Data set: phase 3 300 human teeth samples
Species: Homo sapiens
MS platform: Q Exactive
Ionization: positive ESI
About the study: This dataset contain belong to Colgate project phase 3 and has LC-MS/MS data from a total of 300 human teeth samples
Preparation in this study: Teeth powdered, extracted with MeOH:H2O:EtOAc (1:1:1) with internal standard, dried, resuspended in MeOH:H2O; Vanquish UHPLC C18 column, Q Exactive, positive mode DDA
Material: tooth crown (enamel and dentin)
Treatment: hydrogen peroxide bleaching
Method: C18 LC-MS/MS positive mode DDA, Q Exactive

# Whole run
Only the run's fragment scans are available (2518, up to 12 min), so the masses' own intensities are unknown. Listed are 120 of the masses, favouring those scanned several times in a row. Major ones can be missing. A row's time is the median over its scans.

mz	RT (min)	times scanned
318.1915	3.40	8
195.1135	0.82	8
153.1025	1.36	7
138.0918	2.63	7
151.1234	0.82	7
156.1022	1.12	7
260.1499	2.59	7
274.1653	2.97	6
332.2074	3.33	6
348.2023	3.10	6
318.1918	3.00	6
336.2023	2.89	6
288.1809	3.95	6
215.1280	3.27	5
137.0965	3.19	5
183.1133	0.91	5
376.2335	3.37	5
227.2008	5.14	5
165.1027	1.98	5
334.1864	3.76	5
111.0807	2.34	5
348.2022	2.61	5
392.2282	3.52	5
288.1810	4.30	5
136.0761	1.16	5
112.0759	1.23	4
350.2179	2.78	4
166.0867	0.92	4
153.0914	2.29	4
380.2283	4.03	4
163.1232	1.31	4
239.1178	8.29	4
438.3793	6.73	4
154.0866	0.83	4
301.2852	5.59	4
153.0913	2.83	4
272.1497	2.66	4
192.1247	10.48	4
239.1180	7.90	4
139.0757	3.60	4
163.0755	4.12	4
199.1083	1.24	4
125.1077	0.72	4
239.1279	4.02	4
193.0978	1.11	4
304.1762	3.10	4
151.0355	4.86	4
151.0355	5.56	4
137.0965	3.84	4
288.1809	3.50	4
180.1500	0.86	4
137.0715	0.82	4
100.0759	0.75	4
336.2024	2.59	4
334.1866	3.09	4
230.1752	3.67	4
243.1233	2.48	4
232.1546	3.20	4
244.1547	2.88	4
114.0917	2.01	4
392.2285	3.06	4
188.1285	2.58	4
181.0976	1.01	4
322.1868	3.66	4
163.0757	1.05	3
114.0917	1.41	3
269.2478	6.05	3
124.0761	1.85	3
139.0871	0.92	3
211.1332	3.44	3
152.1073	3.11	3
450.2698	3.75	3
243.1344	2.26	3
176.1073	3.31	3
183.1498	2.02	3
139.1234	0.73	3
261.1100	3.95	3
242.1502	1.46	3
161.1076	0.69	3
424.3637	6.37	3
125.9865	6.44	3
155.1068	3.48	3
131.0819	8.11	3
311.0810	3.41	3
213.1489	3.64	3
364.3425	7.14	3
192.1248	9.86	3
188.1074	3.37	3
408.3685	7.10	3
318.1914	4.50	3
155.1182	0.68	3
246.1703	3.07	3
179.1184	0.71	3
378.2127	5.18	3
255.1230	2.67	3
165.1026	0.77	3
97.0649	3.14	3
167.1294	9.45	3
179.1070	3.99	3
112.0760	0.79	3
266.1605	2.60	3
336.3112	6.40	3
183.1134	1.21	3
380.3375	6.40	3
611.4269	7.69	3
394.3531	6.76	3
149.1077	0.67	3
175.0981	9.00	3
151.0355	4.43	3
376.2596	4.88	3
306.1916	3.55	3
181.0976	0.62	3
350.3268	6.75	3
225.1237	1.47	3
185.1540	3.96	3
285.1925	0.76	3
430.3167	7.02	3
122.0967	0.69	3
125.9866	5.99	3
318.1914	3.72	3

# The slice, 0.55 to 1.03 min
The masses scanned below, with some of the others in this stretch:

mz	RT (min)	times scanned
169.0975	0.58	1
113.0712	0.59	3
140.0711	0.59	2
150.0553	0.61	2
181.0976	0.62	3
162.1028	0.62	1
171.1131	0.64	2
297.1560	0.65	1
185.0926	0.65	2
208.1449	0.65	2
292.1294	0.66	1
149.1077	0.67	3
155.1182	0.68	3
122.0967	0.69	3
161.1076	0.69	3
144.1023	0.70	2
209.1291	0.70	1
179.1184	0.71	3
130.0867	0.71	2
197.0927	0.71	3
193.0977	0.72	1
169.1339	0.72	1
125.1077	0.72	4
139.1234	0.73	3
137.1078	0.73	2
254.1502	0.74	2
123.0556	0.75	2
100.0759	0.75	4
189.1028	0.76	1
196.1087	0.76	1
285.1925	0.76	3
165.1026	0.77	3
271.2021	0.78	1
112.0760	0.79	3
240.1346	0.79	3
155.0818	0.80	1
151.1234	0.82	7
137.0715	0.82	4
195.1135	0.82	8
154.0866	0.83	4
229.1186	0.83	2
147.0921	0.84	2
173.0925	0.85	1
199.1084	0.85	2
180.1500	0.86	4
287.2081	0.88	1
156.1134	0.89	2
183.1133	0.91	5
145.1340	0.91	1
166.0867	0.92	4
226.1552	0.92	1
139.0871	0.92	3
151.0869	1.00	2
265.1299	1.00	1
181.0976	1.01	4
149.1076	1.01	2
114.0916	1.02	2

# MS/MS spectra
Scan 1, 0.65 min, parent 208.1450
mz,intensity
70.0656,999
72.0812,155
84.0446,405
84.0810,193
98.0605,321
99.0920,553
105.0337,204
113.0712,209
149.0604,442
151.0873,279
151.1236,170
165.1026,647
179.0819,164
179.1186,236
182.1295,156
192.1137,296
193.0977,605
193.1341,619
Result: Best ion formula, uncertain: C11H18N3O+. (p = 0.66).
Peak formulas, by exact mass:
  192.1137: C10H14N3O+ loss of CH4
  182.1295: C9H16N3O+ loss of C2H2
  179.1186: C10H15N2O+ loss of CH3N
  165.1026: C9H13N2O+ loss of C2H5N
  151.1236: C9H15N2+ loss of C2H3NO
  151.0873: C8H11N2O+ loss of C3H7N
  113.0712: C5H9N2O+ loss of C6H9N
  105.0337: C7H5O+
  99.0920: C5H11N2+
  98.0605: C5H8NO+
  84.0810: C5H10N+
  84.0446: C4H6NO+
  72.0812: C4H10N+
  70.0656: C4H8N+

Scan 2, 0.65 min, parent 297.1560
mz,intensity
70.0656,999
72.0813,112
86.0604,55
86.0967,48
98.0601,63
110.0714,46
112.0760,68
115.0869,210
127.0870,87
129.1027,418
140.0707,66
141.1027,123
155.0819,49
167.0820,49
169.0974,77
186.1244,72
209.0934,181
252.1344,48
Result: C13H21N4O4+; most likely C13H20N4O4 as [M+H]+. No structure assigned. (p = 0.97).
Peak formulas, by exact mass:
  252.1344: C12H18N3O3+ loss of CH3NO
  209.0934: C10H13N2O3+ loss of C3H8N2O
  186.1244: C8H16N3O2+
  169.0974: C8H13N2O2+
  167.0820: C8H11N2O2+
  155.0819: C7H11N2O2+
  141.1027: C7H13N2O+
  140.0707: C7H10NO2+
  129.1027: C6H13N2O+
  127.0870: C6H11N2O+
  115.0869: C5H11N2O+
  112.0760: C6H10NO+
  110.0714: C5H8N3+
  98.0601: C5H8NO+
  86.0967: C5H12N+
  86.0604: C4H8NO+
  72.0813: C4H10N+
  70.0656: C4H8N+

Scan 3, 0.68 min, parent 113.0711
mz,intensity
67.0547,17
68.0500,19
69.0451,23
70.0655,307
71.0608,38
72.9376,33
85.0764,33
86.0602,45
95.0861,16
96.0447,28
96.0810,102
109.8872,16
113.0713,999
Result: C5H9N2O+; most likely C5H8N2O as [M+H]+. No structure assigned. (p = 0.75).
Peak formulas, by exact mass:
  113.0713: precursor
  96.0447: C5H6NO+ loss of NH3
  86.0602: C4H8NO+ loss of HCN
  85.0764: C4H9N2+ loss of CO
  71.0608: C3H7N2+ loss of C2H2O
  70.0655: C4H8N+ loss of HNCO
  69.0451: C3H5N2+ loss of C2H4O
  68.0500: C4H6N+ loss of CH3NO

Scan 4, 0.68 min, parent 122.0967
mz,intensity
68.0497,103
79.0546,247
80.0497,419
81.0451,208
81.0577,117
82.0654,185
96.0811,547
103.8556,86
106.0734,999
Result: C8H12N+; most likely C8H11N as [M+H]+. No structure assigned. (p = 0.93).
Possible structures for C8H11N [M+H]+ (probability):
  Phenethylamine, NCCc1ccccc1, p=10%
  other, p=90%
Peak formulas, by exact mass:
  96.0811: C6H10N+ loss of C2H2
  82.0654: C5H8N+ loss of C3H4
  80.0497: C5H6N+ loss of C3H6
  79.0546: C6H7+ loss of C2H5N
  68.0497: C4H6N+ loss of C4H6

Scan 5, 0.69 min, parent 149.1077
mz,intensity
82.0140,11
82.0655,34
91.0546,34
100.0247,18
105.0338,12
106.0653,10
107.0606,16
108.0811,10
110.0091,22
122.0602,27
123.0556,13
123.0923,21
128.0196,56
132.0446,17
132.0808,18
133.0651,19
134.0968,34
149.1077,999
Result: Ion formula C9H13N2+; adduct and structure open.

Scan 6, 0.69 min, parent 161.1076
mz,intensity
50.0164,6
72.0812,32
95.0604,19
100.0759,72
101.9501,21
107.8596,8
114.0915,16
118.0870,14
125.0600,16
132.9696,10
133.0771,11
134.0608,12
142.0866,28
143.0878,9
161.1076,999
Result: Ion formula C10H13N2+; adduct and structure open. This scan alone may not settle the call.

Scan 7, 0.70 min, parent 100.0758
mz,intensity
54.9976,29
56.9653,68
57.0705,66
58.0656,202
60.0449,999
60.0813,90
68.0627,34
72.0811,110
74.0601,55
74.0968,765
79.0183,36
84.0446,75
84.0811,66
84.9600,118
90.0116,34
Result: Ion formula C5H10NO+; adduct and structure open. (p = 0.97).
Peak formulas, by exact mass:
  84.0446: C4H6NO+ loss of CH4
  74.0601: C3H8NO+ loss of C2H2
  72.0811: C4H10N+ loss of CO
  60.0449: C2H6NO+ loss of C3H4
  58.0656: C3H8N+ loss of C2H2O
  57.0705: C4H9+ loss of HNCO

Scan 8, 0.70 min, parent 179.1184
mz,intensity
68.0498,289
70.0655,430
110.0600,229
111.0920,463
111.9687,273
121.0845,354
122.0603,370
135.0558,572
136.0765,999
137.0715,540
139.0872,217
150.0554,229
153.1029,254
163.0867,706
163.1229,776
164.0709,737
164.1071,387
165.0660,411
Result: Best ion formula, uncertain: C10H15N2O+. May be an in-source fragment. (p = 0.76).
Peak formulas, by exact mass:
  163.0867: C9H11N2O+ loss of CH4
  153.1029: C8H13N2O+ loss of C2H2
  139.0872: C7H11N2O+ loss of C3H4
  137.0715: C7H9N2O+ loss of C3H6
  136.0765: C8H10NO+ loss of C2H5N
  135.0558: C7H7N2O+ loss of C3H8
  122.0603: C7H8NO+ loss of C3H7N
  111.0920: C6H11N2+ loss of C4H4O
  110.0600: C6H8NO+ loss of C4H7N
  70.0655: C4H8N+
  68.0498: C4H6N+

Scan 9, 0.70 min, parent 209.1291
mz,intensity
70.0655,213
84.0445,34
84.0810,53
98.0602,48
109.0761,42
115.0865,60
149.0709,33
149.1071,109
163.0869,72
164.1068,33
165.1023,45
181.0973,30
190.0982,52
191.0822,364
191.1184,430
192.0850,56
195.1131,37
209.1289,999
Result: Ion formula C11H17N2O2+; adduct and structure open. (p = 0.91).
Peak formulas, by exact mass:
  209.1289: precursor
  195.1131: C10H15N2O2+ loss of CH2
  191.1184: C11H15N2O+ loss of H2O
  181.0973: C9H13N2O2+ loss of C2H4
  165.1023: C9H13N2O+ loss of C2H4O
  164.1068: C10H14NO+ loss of CH3NO
  163.0869: C9H11N2O+ loss of C2H6O
  149.1071: C9H13N2+ loss of C2H4O2
  149.0709: C8H9N2O+ loss of C3H8O
  115.0865: C5H11N2O+ loss of C6H6O
  109.0761: C6H9N2+
  98.0602: C5H8NO+
  84.0810: C5H10N+
  84.0445: C4H6NO+
  70.0655: C4H8N+

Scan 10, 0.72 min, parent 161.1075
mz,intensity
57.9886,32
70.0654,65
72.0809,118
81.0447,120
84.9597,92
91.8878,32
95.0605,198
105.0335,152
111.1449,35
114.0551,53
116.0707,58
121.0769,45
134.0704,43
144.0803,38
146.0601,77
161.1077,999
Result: C10H13N2+; most likely C10H12N2 as [M+H]+. No structure assigned. (p = 0.79).
Possible structures for C10H12N2 [M+H]+ (probability):
  4-azatricyclo[5.2.1.02,6]dec-8-ene-4-carbonitrile, N#CN1CC2C3C=CC(C3)C2C1, p=10%
  other, p=90%
Peak formulas, by exact mass:
  161.1077: precursor
  144.0803: C10H10N+ loss of NH3
  121.0769: C7H9N2+ loss of C3H4
  95.0605: C5H7N2+ loss of C5H6
  81.0447: C4H5N2+ loss of C6H8
  72.0809: C4H10N+ loss of C6H3N
  70.0654: C4H8N+ loss of C6H5N

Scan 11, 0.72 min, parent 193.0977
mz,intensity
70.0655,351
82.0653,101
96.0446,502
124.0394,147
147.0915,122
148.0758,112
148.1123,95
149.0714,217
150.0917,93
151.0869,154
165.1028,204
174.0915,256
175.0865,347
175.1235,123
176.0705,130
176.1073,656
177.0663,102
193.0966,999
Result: C10H13N2O2+; most likely C10H12N2O2 as [M+H]+. No structure assigned. (p = 0.79).
Peak formulas, by exact mass:
  193.0966: precursor
  177.0663: C9H9N2O2+ loss of CH4
  176.0705: C10H10NO2+ loss of NH3
  175.0865: C10H11N2O+ loss of H2O
  165.1028: C9H13N2O+ loss of CO
  151.0869: C8H11N2O+ loss of C2H2O
  150.0917: C9H12NO+ loss of HNCO
  149.0714: C8H9N2O+ loss of C2H4O
  148.0758: C9H10NO+ loss of CH3NO
  147.0915: C9H11N2+ loss of CH2O2
  124.0394: C6H6NO2+ loss of C4H7N
  96.0446: C5H6NO+ loss of C5H7NO
  82.0653: C5H8N+
  70.0655: C4H8N+

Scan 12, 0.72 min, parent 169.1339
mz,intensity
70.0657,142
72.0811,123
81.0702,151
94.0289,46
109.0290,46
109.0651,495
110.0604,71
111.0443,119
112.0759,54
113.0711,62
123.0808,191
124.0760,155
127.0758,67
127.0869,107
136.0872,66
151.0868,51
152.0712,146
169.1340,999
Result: Ion formula C9H17N2O+; adduct and structure open. May be an in-source fragment. (p = 0.99).
Peak formulas, by exact mass:
  169.1340: precursor
  127.0869: C6H11N2O+ loss of C3H6
  124.0760: C7H10NO+ loss of C2H7N
  123.0808: C8H11O+ loss of CH6N2
  113.0711: C5H9N2O+ loss of C4H8
  112.0759: C6H10NO+ loss of C3H7N
  110.0604: C6H8NO+ loss of C3H9N
  109.0651: C7H9O+ loss of C2H8N2
  81.0702: C6H9+ loss of C3H8N2O
  72.0811: C4H10N+ loss of C5H7NO
  70.0657: C4H8N+ loss of C5H9NO

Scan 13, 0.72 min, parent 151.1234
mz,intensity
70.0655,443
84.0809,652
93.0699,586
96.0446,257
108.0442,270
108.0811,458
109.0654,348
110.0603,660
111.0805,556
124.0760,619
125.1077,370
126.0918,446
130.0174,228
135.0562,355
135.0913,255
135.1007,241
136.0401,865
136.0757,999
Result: Ion formula C9H15N2+; adduct and structure open. This scan alone may not settle the call. Some main peaks are unassigned, so the spectrum may be mixed.

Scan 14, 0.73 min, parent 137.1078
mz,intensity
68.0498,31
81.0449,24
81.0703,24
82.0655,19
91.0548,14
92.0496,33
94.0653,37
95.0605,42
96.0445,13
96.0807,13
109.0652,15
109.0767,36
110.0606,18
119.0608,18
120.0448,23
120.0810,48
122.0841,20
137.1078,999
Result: Ion formula C8H13N2+; adduct and structure open. (p = 0.92).
Peak formulas, by exact mass:
  137.1078: precursor
  122.0841: C7H10N2+•
  120.0810: C8H10N+ loss of NH3
  109.0767: C6H9N2+ loss of C2H4
  96.0807: C6H10N+ loss of C2H3N
  95.0605: C5H7N2+ loss of C3H6
  94.0653: C6H8N+ loss of C2H5N
  92.0496: C6H6N+ loss of C2H7N
  91.0548: C7H7+ loss of CH6N2
  82.0655: C5H8N+ loss of C3H5N
  81.0703: C6H9+ loss of C2H4N2
  81.0449: C4H5N2+ loss of C4H8
  68.0498: C4H6N+ loss of C4H7N

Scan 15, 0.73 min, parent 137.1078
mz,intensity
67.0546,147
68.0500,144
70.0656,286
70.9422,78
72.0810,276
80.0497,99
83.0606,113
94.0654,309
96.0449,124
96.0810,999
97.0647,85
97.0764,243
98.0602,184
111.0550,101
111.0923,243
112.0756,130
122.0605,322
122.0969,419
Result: Best ion formula, uncertain: C8H13N2+. (p = 0.80).
Peak formulas, by exact mass:
  111.0923: C6H11N2+ loss of C2H2
  97.0764: C5H9N2+ loss of C3H4
  96.0810: C6H10N+ loss of C2H3N
  94.0654: C6H8N+ loss of C2H5N
  83.0606: C4H7N2+ loss of C4H6
  80.0497: C5H6N+ loss of C3H7N
  72.0810: C4H10N+ loss of C4H3N
  70.0656: C4H8N+ loss of C4H5N
  68.0500: C4H6N+ loss of C4H7N
  67.0546: C5H7+ loss of C3H6N2

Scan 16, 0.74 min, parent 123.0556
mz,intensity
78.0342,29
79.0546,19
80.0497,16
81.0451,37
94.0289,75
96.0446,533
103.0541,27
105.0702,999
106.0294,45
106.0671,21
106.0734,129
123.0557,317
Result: C6H7N2O+; most likely C6H6N2O as [M+H]+. No structure assigned.

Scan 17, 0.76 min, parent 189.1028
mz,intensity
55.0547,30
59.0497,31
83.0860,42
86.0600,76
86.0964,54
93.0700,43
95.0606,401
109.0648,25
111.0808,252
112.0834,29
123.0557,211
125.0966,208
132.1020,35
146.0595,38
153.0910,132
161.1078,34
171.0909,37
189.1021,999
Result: Best ion formula, uncertain: C11H13N2O+. (p = 0.55).
Peak formulas, by exact mass:
  189.1021: precursor
  161.1078: C10H13N2+ loss of CO
  146.0595: C9H8NO+ loss of C2H5N
  123.0557: C6H7N2O+ loss of C5H6
  111.0808: C7H11O+ loss of C4H2N2
  109.0648: C7H9O+ loss of C4H4N2
  95.0606: C5H7N2+ loss of C6H6O
  93.0700: C7H9+ loss of C4H4N2O
  86.0600: C4H8NO+
  59.0497: C3H7O+
  55.0547: C4H7+

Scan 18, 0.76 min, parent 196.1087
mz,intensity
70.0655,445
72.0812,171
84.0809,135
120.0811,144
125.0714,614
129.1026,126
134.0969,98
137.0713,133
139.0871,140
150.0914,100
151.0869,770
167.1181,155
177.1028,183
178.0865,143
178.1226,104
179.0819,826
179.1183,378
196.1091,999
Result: Best ion formula, uncertain: C9H14N3O2+. (p = 0.89).
Peak formulas, by exact mass:
  196.1091: precursor
  179.0819: C9H11N2O2+ loss of NH3
  151.0869: C8H11N2O+ loss of CH3NO
  139.0871: C7H11N2O+ loss of C2H3NO
  137.0713: C7H9N2O+ loss of C2H5NO
  129.1026: C6H13N2O+ loss of C3HNO
  125.0714: C6H9N2O+ loss of C3H5NO
  120.0811: C8H10N+ loss of CH4N2O2
  84.0809: C5H10N+
  72.0812: C4H10N+
  70.0655: C4H8N+

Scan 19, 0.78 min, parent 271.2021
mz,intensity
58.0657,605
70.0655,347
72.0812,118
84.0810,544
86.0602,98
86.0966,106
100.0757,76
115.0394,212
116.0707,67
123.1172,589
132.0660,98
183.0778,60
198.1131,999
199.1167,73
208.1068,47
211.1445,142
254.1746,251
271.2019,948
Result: C14H27N2O3+; most likely C14H26N2O3 as [M+H]+. No structure assigned. (p = 0.98).
Possible structures for C14H26N2O3 [M+H]+ (probability):
  COC(=O)CCC(=O)NC1CC(C)(C)NC(C)(C)C1, p=19%
  CC1(C)CC(NC(=O)CCCC(=O)O)CC(C)(C)N1, p=13%
  other, p=68%
Peak formulas, by exact mass:
  271.2019: precursor
  211.1445: C11H19N2O2+ loss of C3H8O
  198.1131: C10H16NO3+ loss of C4H11N
  132.0660: C5H10NO3+
  123.1172: C9H15+
  116.0707: C5H10NO2+
  115.0394: C5H7O3+
  100.0757: C5H10NO+
  86.0966: C5H12N+
  86.0602: C4H8NO+
  84.0810: C5H10N+
  72.0812: C4H10N+
  70.0655: C4H8N+
  58.0657: C3H8N+

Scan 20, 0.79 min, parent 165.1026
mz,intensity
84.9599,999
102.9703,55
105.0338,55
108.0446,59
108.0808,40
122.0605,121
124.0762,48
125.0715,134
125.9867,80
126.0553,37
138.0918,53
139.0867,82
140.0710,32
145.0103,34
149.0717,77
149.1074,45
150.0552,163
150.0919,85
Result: Best ion formula, uncertain: C9H13N2O+. May be an in-source fragment. Some main peaks are unassigned, so the spectrum may be mixed.

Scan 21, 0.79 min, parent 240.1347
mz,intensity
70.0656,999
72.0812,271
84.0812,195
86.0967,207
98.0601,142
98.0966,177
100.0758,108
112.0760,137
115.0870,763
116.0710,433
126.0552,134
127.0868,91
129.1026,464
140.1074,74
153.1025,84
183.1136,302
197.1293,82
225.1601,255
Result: C11H18N3O3+; most likely C11H17N3O3 as [M+H]+. No structure assigned. This scan alone may not settle the call. (p = 0.71).
Possible structures for C11H17N3O3 [M+H]+ (probability):
  O=C1CCC(C(=O)NCC(=O)N2CCCC2)N1, p=19%
  other, p=81%
Peak formulas, by exact mass:
  197.1293: C10H17N2O2+ loss of HNCO
  183.1136: C9H15N2O2+ loss of C2H3NO
  153.1025: C8H13N2O+ loss of C3H5NO2
  140.1074: C8H14NO+
  129.1026: C6H13N2O+
  127.0868: C6H11N2O+
  126.0552: C6H8NO2+
  116.0710: C5H10NO2+
  115.0870: C5H11N2O+
  112.0760: C6H10NO+
  100.0758: C5H10NO+
  98.0966: C6H12N+
  98.0601: C5H8NO+
  86.0967: C5H12N+
  84.0812: C5H10N+
  72.0812: C4H10N+
  70.0656: C4H8N+

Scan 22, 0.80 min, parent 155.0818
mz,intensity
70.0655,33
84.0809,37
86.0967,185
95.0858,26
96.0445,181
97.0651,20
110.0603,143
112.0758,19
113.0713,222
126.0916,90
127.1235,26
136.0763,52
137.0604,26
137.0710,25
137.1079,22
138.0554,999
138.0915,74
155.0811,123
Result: Ion formula C7H11N2O2+; adduct and structure open. May be an in-source fragment. (p = 1.00).
Peak formulas, by exact mass:
  155.0811: precursor
  138.0554: C7H8NO2+ loss of NH3
  113.0713: C5H9N2O+ loss of C2H2O
  110.0603: C6H8NO+ loss of CH3NO
  96.0445: C5H6NO+ loss of C2H5NO

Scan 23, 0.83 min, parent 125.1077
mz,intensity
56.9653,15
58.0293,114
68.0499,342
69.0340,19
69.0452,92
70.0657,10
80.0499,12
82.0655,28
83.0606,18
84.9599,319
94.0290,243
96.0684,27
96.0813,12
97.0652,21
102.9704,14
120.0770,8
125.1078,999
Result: Best ion formula, uncertain: C7H13N2+. This scan alone may not settle the call.

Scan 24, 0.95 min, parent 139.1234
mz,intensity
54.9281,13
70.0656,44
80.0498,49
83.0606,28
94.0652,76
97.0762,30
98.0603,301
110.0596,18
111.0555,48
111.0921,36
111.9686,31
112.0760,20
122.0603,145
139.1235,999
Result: This mass peaks at the same time as that of scan 4, and the two masses fit one molecule, C8H11N, as [M+H]+ there and [M+NH4]+ here. That would make the ion C8H15N2+.

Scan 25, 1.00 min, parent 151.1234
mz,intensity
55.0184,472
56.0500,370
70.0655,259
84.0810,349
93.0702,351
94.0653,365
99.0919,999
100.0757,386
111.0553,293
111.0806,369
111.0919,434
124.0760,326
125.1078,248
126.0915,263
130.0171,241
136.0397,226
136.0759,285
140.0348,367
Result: Ion formula C9H15N2+; adduct and structure open. (p = 0.95).
Peak formulas, by exact mass:
  125.1078: C7H13N2+ loss of C2H2
  111.0919: C6H11N2+ loss of C3H4
  99.0919: C5H11N2+ loss of C4H4
  94.0653: C6H8N+ loss of C3H7N
  93.0702: C7H9+ loss of C2H6N2
  84.0810: C5H10N+ loss of C4H5N
  70.0655: C4H8N+ loss of C5H7N
  56.0500: C3H6N+ loss of C6H9N

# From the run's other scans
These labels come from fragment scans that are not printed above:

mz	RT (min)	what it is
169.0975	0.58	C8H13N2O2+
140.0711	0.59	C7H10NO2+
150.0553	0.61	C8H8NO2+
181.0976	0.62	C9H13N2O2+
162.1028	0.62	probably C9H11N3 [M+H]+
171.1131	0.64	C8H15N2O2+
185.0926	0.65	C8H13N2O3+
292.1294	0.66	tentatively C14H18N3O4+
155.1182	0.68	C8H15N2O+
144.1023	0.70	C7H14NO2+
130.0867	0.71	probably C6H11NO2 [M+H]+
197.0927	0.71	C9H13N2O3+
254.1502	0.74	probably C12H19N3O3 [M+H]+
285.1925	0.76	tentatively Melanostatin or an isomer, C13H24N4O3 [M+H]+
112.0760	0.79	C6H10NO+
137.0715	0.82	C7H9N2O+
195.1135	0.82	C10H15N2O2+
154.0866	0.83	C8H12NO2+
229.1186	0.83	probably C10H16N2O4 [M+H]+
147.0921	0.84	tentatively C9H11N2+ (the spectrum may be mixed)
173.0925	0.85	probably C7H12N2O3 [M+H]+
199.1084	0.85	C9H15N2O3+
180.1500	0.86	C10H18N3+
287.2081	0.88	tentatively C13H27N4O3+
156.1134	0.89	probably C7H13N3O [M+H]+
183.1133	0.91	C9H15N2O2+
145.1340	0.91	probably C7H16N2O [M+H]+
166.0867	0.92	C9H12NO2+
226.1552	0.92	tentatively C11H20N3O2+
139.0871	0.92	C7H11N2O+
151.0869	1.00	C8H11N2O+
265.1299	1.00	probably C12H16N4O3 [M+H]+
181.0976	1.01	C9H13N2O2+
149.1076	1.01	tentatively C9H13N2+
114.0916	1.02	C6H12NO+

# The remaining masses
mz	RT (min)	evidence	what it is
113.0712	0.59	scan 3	probably C5H8N2O [M+H]+
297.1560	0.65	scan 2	probably C13H20N4O4 [M+H]+
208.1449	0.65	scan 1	tentatively C11H18N3O+
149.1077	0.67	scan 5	probably C9H13N2+
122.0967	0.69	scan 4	probably C8H11N [M+H]+
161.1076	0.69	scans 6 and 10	probably C10H12N2 [M+H]+
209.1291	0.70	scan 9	C11H17N2O2+
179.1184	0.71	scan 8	tentatively C10H15N2O+
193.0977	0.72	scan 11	probably C10H12N2O2 [M+H]+
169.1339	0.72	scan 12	C9H17N2O+
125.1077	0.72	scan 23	tentatively C7H13N2+
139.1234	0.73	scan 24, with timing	probably [M+NH4]+ of the molecule that gives 122.0967 (C8H11N)
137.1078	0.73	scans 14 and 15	C8H13N2+
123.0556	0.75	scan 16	probably C6H6N2O [M+H]+
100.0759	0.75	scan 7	C5H10NO+
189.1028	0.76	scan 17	tentatively C11H13N2O+
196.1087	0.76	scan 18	tentatively C9H14N3O2+
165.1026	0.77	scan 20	tentatively C9H13N2O+ (the spectrum may be mixed)
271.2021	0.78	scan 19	probably C14H26N2O3 [M+H]+
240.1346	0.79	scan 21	probably C11H17N3O3 [M+H]+
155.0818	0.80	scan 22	C7H11N2O2+
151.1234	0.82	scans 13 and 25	probably C9H15N2+ (the spectrum may be mixed)

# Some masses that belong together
- At 0.69 min, 2 masses probably come from one molecule, C8H11N: 122.0967 [M+H]+ and 139.1234 [M+NH4]+.